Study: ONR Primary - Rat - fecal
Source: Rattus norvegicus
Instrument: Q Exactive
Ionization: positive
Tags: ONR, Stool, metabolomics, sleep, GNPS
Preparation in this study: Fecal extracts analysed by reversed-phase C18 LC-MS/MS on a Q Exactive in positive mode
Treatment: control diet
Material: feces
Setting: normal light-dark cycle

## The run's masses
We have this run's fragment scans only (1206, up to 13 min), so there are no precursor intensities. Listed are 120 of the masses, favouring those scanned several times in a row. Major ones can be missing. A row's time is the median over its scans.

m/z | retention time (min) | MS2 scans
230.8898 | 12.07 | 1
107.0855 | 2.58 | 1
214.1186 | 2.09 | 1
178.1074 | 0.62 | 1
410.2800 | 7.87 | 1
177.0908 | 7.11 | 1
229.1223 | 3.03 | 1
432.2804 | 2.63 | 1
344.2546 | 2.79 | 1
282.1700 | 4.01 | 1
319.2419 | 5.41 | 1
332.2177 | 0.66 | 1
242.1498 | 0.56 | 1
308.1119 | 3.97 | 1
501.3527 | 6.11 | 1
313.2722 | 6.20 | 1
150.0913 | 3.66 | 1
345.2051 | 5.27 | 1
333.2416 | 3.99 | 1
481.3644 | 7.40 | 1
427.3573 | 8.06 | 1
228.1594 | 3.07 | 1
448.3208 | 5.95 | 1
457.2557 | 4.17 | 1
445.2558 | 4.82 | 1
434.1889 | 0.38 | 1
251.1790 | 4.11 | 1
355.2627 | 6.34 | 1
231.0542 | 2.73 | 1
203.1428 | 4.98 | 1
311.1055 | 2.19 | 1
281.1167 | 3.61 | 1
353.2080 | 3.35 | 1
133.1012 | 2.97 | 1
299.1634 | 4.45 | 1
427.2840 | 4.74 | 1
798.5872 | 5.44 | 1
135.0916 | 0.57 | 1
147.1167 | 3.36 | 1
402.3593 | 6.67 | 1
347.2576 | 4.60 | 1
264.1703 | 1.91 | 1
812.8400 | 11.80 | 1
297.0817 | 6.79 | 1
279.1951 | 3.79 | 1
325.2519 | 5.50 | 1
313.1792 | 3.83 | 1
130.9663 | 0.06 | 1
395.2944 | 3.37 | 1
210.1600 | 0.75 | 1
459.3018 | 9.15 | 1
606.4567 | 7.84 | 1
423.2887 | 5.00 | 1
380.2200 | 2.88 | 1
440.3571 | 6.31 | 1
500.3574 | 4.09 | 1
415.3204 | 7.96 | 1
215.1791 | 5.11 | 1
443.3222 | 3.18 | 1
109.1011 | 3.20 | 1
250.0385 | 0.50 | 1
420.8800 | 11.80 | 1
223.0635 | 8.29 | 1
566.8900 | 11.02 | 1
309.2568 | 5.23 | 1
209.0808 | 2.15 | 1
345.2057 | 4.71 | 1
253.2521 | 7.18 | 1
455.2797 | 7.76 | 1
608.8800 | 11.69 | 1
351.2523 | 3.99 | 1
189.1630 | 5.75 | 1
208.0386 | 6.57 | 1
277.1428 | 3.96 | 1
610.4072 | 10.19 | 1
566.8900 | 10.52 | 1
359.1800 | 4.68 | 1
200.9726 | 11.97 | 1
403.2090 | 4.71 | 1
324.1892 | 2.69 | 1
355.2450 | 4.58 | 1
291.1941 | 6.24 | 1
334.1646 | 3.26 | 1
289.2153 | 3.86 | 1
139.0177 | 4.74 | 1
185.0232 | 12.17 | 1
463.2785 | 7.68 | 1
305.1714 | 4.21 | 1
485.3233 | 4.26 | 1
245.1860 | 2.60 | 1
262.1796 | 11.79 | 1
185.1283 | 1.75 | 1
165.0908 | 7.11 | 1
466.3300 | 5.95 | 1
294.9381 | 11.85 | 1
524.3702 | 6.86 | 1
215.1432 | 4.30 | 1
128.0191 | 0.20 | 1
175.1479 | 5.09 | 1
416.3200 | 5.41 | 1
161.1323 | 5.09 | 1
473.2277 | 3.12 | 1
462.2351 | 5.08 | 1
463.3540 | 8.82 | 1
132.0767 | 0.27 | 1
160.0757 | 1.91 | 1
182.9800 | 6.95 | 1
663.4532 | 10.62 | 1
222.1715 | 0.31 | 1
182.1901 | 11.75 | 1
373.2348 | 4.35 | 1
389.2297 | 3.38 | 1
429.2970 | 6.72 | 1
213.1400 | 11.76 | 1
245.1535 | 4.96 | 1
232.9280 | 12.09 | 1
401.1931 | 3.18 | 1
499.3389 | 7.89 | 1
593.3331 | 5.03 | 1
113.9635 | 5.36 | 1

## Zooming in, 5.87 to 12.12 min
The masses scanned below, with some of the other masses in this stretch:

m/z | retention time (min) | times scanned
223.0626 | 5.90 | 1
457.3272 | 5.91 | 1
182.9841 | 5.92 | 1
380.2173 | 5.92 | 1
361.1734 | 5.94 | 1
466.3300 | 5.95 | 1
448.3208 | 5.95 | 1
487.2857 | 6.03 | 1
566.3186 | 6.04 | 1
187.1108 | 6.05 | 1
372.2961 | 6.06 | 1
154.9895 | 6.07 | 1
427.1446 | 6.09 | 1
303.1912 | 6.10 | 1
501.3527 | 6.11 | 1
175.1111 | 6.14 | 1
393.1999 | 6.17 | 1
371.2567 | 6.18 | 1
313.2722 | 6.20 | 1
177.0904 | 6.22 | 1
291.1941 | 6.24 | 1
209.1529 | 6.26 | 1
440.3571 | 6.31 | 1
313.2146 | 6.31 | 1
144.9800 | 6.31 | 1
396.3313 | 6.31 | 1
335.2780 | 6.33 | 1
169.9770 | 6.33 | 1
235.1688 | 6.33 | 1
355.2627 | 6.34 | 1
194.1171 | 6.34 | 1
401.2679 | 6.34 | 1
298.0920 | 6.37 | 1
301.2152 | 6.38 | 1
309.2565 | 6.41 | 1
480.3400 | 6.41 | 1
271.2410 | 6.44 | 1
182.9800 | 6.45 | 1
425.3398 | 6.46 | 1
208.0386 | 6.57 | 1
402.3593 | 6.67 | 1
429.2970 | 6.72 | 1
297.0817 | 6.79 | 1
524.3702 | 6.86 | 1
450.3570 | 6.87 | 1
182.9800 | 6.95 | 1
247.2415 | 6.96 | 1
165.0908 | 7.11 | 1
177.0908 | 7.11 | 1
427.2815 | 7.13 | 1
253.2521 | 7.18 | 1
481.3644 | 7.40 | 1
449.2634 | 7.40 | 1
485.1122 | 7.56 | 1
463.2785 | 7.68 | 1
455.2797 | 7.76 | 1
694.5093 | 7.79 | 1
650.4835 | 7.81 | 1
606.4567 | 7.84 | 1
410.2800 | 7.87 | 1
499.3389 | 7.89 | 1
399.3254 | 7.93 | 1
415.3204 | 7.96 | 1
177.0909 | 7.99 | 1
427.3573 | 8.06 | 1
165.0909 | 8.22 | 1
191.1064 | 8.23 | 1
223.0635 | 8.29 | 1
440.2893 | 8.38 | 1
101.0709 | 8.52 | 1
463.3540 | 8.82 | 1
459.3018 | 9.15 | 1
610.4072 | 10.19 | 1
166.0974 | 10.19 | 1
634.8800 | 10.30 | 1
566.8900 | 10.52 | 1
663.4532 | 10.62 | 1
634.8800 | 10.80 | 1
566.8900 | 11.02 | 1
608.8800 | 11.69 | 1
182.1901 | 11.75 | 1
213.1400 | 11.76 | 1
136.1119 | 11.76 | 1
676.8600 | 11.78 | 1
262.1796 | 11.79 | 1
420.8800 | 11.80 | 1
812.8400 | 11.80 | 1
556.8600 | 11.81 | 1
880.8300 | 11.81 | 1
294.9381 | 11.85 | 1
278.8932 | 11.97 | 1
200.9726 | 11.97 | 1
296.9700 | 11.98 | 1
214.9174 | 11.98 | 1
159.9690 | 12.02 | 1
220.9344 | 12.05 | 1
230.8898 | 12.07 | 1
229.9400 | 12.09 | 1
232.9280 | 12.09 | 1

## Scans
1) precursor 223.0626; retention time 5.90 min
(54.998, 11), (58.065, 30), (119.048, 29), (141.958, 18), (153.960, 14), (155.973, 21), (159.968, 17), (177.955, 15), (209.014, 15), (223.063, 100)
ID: Likely inorganic or metal-containing ion. A better scan would help confirm this. Estimated probability 0.77.

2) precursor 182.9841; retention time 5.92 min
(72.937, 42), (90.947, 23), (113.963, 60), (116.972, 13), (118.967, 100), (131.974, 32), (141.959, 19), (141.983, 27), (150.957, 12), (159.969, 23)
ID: Likely inorganic or metal-containing ion. Estimated probability 0.80.

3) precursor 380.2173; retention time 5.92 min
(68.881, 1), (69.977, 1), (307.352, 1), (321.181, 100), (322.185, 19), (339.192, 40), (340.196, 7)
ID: Tentative composition C22H31NNaO3+. Another ion of the same compound would help confirm this. Estimated probability 0.59.

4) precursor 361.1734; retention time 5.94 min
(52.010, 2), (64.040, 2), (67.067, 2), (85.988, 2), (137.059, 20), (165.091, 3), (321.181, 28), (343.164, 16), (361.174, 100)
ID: Tentative formulas, best first: C19H25N2O5+ 0.42. Neutral losses: H2O to 343.164.

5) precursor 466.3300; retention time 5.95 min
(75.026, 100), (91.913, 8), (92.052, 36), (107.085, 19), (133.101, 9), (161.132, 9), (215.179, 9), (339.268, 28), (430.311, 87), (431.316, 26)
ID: Neutral losses: 2 H2O to 430.311. Small ions: 161.132 C12H17+, 133.101 C10H13+, 107.085 C8H11+.

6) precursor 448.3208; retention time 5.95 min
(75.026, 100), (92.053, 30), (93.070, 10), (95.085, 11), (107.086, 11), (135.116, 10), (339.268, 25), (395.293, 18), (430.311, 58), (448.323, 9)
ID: Neutral losses: H2O to 430.311. Small ions: 135.116 C10H15+, 107.086 C8H11+, 95.085 C7H11+, 93.070 C7H9+.

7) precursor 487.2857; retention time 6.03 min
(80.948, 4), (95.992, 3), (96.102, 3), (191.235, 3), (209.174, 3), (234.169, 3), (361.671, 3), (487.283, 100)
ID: Tentative composition C27H44NaO4S+. Another ion of the same compound would help confirm this.

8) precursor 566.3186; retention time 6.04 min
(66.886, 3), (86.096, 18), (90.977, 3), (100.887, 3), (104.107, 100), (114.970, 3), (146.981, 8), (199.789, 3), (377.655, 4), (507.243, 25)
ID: A weak lead: LPC 20:4, C28H50NO7P, [M+Na]+. Estimated probability 0.54.

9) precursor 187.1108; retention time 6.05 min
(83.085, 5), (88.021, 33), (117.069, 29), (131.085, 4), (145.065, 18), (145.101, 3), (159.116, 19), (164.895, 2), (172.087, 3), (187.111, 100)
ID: Composition C13H15O+; not identified further. Estimated probability 0.99.

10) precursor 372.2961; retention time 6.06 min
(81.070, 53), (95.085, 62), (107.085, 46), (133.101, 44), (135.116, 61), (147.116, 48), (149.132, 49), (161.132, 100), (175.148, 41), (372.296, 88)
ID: Small ions: 161.132 C12H17+, 149.132 C11H17+, 135.116 C10H15+, 95.085 C7H11+, 81.070 C6H9+.

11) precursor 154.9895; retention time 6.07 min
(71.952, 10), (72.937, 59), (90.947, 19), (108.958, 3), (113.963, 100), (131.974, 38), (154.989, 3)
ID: Likely inorganic or metal-containing ion. Estimated probability 0.80.

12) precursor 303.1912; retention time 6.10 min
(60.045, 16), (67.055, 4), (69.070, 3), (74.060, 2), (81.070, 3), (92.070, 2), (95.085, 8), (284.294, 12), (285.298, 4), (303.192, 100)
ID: Tentative composition C14H27N2O5+. The call may need more than this one scan. Estimated probability 0.74.
Candidates for C14H26N2O5 [M+H]+, with the chance of each:
18% 9-[[(1S)-4-amino-1-carboxybutyl]amino]-9-oxononanoic acid, NCCCC(NC(=O)CCCCCCCC(=O)O)C(=O)O
82% not listed

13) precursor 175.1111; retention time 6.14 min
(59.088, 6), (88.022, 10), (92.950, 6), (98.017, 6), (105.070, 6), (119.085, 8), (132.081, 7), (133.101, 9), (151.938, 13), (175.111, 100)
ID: Composition C12H15O+; not identified further. A better scan would help confirm this.

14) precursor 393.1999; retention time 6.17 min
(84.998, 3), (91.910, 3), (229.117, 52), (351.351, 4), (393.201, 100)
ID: Tentative composition C20H29N2O6+. A better scan would help confirm this.

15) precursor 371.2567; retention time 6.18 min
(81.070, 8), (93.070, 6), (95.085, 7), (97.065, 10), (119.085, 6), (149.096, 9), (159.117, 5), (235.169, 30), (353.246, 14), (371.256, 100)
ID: C24H35O3+; most likely C24H34O3 as [M+H]+. No structure assigned. Estimated probability 0.76.
Candidates for C24H34O3 [M+H]+, with the chance of each:
39% 3-oxochola-4,6-dien-24-oate, CC(CCC(=O)O)C1CCC2C3C=CC4=CC(=O)CCC4(C)C3CCC12C
61% not listed

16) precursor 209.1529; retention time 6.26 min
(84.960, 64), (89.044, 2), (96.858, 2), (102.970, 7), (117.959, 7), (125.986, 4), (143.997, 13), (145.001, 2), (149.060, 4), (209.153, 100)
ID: Tentative composition C13H21O2+. A better scan would help confirm this.

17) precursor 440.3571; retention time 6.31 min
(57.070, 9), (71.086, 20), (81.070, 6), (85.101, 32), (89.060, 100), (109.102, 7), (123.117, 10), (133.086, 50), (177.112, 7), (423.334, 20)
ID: [M+NH4]+ of C22H46O7; a weak lead is CCCCCCCCCCOCCOCCOCCOCCOCCOCCO or something close to it. Estimated probability 0.61. Likely class: Organooxygen compounds.

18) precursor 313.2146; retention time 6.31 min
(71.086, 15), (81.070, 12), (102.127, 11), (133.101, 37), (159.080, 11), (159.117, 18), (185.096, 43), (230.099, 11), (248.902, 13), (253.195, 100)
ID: Tentative composition C21H29O2+. Estimated probability 0.75.

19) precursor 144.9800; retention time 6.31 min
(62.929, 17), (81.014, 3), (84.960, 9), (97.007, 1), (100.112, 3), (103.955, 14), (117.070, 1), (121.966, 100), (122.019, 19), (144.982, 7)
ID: Likely inorganic or metal-containing ion. Estimated probability 0.80.

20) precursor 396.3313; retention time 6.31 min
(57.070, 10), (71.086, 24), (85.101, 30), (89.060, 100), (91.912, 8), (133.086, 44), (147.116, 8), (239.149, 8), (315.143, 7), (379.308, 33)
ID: [M+NH4]+ of C20H42O6; a weak lead is 2-[2-[2-[2-(2-decoxyethoxy)ethoxy]ethoxy]ethoxy]ethanol, CCCCCCCCCCOCCOCCOCCOCCOCCO or something close to it. Estimated probability 0.51. Likely class: Organooxygen compounds.

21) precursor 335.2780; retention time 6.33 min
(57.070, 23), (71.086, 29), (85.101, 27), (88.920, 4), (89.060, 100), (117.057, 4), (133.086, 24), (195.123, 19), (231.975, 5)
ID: [M+H]+ of C18H38O5; a weak lead is 2-[2-[2-(2-decoxyethoxy)ethoxy]ethoxy]ethanol, CCCCCCCCCCOCCOCCOCCOCCO or something close to it. Estimated probability 0.69. Likely class: Organooxygen compounds.

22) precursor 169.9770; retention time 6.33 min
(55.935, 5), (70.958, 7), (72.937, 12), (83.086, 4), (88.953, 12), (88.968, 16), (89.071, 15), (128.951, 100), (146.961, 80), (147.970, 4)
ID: Likely inorganic or metal-containing ion. Estimated probability 0.80.

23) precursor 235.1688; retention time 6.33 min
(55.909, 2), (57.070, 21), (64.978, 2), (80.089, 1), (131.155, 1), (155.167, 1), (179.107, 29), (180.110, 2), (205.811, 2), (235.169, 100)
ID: Tentatively 3,5-Ditert-butyl-4-hydroxybenzaldehyde, CC(C)(C)c1cc(C=O)cc(C(C)(C)C)c1O (C15H22O2, [M+H]+). Estimated probability 0.68.
Candidates for C15H22O2 [M+H]+, with the chance of each:
68% 3,5-Ditert-butyl-4-hydroxybenzaldehyde, CC(C)(C)c1cc(C=O)cc(C(C)(C)C)c1O
19% 3,5-Di-tert-butylsalicylaldehyde, CC(C)(C)c1cc(C=O)c(O)c(C(C)(C)C)c1
3% 3,5-Di-tert-butylbenzoic acid, CC(C)(C)c1cc(C(=O)O)cc(C(C)(C)C)c1
10% not listed

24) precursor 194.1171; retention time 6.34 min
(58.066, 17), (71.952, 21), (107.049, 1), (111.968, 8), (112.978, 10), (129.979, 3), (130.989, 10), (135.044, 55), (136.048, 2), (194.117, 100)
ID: C11H16NO2+; most likely C11H16NO2 as [M]+. No structure assigned. Estimated probability 0.81.
Candidates for C11H16NO2 [M]+, with the chance of each:
48% (4-carboxyphenyl)methyl-trimethylazanium, C[N+](C)(C)Cc1ccc(C(=O)O)cc1
3% (3-carboxyphenyl)methyl-trimethylazanium, C[N+](C)(C)Cc1cccc(C(=O)O)c1
49% not listed

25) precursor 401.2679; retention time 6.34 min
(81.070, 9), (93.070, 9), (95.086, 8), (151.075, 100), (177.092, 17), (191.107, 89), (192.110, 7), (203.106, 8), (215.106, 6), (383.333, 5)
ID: Tentatively 11'-carboxy-gamma-tocotrienol, CC(=CCCC1(C)CCc2cc(O)c(C)c(C)c2O1)CCC=C(C)CCC(=O)O (C25H36O4, [M+H]+). Estimated probability 0.54. Likely class: Prenol lipids.
Candidates for C25H36O4 [M+H]+, with the chance of each:
54% 11'-carboxy-gamma-tocotrienol, CC(=CCCC1(C)CCc2cc(O)c(C)c(C)c2O1)CCC=C(C)CCC(=O)O
46% not listed

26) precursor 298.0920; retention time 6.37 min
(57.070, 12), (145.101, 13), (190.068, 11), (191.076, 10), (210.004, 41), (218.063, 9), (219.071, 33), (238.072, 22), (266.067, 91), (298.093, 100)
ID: C14H20NO2S2+; most likely C14H19NO2S2 as [M+H]+. No structure assigned. Estimated probability 0.85.

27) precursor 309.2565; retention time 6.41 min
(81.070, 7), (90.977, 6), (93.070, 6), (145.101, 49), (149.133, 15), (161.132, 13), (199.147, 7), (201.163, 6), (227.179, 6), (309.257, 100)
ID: Tentative composition C23H33+. Estimated probability 0.58.

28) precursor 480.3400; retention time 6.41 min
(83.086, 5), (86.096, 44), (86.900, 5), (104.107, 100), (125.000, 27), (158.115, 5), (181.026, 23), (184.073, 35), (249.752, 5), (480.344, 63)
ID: Small ions: 104.107 C5H14NO+, 86.096 C5H12N+.

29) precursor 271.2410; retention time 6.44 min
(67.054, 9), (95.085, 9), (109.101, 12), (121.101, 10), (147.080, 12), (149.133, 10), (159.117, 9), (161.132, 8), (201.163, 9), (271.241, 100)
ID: Composition C20H31+; not identified further. Estimated probability 0.98.

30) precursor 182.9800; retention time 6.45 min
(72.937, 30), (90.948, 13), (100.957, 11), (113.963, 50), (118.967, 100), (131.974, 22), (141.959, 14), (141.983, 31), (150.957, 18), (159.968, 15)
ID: Likely inorganic or metal-containing ion. Estimated probability 0.80.

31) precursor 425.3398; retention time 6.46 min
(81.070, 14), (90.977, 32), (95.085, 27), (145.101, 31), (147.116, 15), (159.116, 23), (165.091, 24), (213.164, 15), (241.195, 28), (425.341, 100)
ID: Tentative composition C29H45O2+. Estimated probability 0.84.

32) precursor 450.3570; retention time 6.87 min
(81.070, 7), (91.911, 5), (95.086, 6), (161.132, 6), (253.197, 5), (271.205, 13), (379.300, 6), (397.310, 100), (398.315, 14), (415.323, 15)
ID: C27H48NO4+; most likely C27H44O4 as [M+NH4]+. No structure assigned. Estimated probability 0.96. Likely class: Steroids and steroid derivatives.
Candidates for C27H44O4 [M+NH4]+, with the chance of each:
24% 3beta,7alpha-Dihydroxy-5-cholestenoate, CC(CCCC(C)C1CCC2C3C(O)C=C4CC(O)CCC4(C)C3CCC12C)C(=O)O
5% CC12CCC3C(C(CCCCCCCC(=O)O)CC4CC(=O)CCC43C)C1CCC2O
71% not listed

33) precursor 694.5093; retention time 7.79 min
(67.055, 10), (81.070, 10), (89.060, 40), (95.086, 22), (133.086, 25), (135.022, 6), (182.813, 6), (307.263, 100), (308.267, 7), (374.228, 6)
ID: C36H72NO11+; most likely C36H68O11 as [M+NH4]+. No structure assigned. Estimated probability 0.89. Likely class: Fatty Acyls.
Candidates for C36H68O11 [M+NH4]+, with the chance of each:
22% CCCCCC=CCC=CCCCCCCCC(=O)OCCOCCOCCOCCOCCOCCOCCOCCOCCO (in silico)
78% not listed

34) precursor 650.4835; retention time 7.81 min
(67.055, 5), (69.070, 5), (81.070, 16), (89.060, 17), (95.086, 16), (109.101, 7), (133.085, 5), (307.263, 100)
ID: C34H68NO10+; most likely C34H64O10 as [M+NH4]+. No structure assigned. Estimated probability 0.93. Likely class: Fatty Acyls.
Candidates for C34H64O10 [M+NH4]+, with the chance of each:
19% CCCCCC=CCC=CCCCCCCCC(=O)OCCOCCOCCOCCOCCOCCOCCOCCO (in silico)
81% not listed

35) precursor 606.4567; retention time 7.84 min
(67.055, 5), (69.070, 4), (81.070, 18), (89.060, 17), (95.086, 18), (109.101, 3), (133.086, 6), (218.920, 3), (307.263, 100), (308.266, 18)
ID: C32H64NO9+; most likely C32H60O9 as [M+NH4]+. No structure assigned. Estimated probability 0.87.
Candidates for C32H60O9 [M+NH4]+, with the chance of each:
18% CCCCCC=CCC=CCCCCCCCC(=O)OCCOCCOCCOCCOCCOCCOCCO (in silico)
82% not listed

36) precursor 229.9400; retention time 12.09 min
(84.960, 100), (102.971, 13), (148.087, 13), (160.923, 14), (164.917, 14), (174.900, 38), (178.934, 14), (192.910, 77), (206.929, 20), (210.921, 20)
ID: Likely inorganic or metal-containing ion. Estimated probability 0.65.

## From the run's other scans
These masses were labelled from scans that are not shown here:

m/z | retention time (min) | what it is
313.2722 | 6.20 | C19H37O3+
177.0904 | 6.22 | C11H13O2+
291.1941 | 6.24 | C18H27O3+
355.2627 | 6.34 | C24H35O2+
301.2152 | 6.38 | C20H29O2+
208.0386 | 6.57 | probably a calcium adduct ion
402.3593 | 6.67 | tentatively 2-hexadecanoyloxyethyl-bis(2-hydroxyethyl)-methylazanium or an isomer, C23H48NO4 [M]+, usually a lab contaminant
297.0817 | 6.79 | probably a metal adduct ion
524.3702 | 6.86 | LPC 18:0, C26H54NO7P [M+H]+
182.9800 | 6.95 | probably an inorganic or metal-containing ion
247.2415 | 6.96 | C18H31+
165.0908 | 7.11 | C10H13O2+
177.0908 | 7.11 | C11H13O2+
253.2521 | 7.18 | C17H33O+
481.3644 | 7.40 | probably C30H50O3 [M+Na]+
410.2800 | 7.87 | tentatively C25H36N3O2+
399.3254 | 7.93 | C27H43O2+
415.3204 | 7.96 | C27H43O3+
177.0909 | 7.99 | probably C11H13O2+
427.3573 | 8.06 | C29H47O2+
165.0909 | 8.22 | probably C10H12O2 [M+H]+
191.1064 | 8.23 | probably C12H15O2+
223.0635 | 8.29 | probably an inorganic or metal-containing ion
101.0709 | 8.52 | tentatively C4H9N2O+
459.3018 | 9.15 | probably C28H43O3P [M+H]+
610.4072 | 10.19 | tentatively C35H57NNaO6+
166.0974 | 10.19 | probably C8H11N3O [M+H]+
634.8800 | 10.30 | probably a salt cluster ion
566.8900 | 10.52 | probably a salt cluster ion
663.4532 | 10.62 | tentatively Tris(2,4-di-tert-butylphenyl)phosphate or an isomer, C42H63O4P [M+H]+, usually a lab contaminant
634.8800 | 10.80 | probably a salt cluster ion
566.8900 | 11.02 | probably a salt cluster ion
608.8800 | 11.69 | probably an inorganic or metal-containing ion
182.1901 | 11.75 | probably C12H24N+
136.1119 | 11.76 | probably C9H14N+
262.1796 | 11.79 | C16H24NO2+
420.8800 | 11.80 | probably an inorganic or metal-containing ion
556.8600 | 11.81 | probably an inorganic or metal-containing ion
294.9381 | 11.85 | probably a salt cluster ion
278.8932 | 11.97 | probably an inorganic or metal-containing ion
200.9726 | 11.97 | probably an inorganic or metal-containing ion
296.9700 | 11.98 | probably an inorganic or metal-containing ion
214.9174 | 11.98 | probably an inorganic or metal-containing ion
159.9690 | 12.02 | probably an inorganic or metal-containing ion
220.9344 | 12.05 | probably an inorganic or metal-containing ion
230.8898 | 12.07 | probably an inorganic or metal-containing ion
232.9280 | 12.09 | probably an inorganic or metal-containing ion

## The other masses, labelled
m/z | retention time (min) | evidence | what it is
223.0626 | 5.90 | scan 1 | probably an inorganic or metal-containing ion
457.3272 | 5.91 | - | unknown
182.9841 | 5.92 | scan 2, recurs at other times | probably an inorganic or metal-containing ion (perhaps background, or a peak's tail)
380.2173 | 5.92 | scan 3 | tentatively C22H31NNaO3+
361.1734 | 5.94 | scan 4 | unknown
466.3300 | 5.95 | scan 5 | unknown
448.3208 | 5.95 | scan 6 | unknown
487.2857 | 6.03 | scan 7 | tentatively C27H44NaO4S+
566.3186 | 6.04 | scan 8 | tentatively LPC 20:4, C28H50NO7P [M+Na]+
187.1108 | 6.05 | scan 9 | C13H15O+
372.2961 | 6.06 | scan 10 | unknown
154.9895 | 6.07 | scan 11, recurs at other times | probably an inorganic or metal-containing ion (perhaps background, or a peak's tail)
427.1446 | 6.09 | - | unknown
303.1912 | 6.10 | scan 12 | tentatively C14H27N2O5+
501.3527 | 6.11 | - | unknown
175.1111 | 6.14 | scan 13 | probably C12H15O+
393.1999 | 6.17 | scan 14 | tentatively C20H29N2O6+
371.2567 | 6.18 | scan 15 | probably C24H34O3 [M+H]+
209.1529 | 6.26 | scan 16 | tentatively C13H21O2+
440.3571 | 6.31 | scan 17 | tentatively CCCCCCCCCCOCCOCCOCCOCCOCCOCCO or an isomer, C22H46O7 [M+NH4]+, usually a lab contaminant
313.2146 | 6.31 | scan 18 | tentatively C21H29O2+
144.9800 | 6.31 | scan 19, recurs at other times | probably an inorganic or metal-containing ion (perhaps background, or a peak's tail)
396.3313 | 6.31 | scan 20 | tentatively 2-[2-[2-[2-(2-decoxyethoxy)ethoxy]ethoxy]ethoxy]ethanol or an isomer, C20H42O6 [M+NH4]+, usually a lab contaminant
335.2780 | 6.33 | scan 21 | tentatively 2-[2-[2-(2-decoxyethoxy)ethoxy]ethoxy]ethanol or an isomer, C18H38O5 [M+H]+, usually a lab contaminant
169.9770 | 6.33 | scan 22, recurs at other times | probably an inorganic or metal-containing ion (perhaps background, or a peak's tail)
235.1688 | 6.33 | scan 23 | tentatively 3,5-Ditert-butyl-4-hydroxybenzaldehyde, C15H22O2 [M+H]+, usually a lab contaminant
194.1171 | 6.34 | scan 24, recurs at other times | probably C11H16NO2 [M]+ (perhaps background, or a peak's tail)
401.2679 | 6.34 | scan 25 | tentatively 11'-carboxy-gamma-tocotrienol, C25H36O4 [M+H]+
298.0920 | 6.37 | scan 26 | probably C14H19NO2S2 [M+H]+
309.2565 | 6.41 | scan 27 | tentatively C23H33+
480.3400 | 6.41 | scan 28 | unknown
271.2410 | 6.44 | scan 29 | C20H31+
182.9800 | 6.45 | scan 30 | probably an inorganic or metal-containing ion
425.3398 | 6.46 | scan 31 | tentatively C29H45O2+
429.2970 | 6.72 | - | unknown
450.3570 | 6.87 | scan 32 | probably C27H44O4 [M+NH4]+
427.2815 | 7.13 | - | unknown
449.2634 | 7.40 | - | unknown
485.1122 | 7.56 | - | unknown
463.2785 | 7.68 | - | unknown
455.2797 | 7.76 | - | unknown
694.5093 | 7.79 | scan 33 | probably C36H68O11 [M+NH4]+
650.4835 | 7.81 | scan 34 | probably C34H64O10 [M+NH4]+
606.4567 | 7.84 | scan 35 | probably C32H60O9 [M+NH4]+
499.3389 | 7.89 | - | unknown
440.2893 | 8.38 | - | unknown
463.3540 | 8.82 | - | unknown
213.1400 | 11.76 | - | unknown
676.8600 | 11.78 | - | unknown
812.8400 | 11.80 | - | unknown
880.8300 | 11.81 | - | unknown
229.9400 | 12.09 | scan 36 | probably an inorganic or metal-containing ion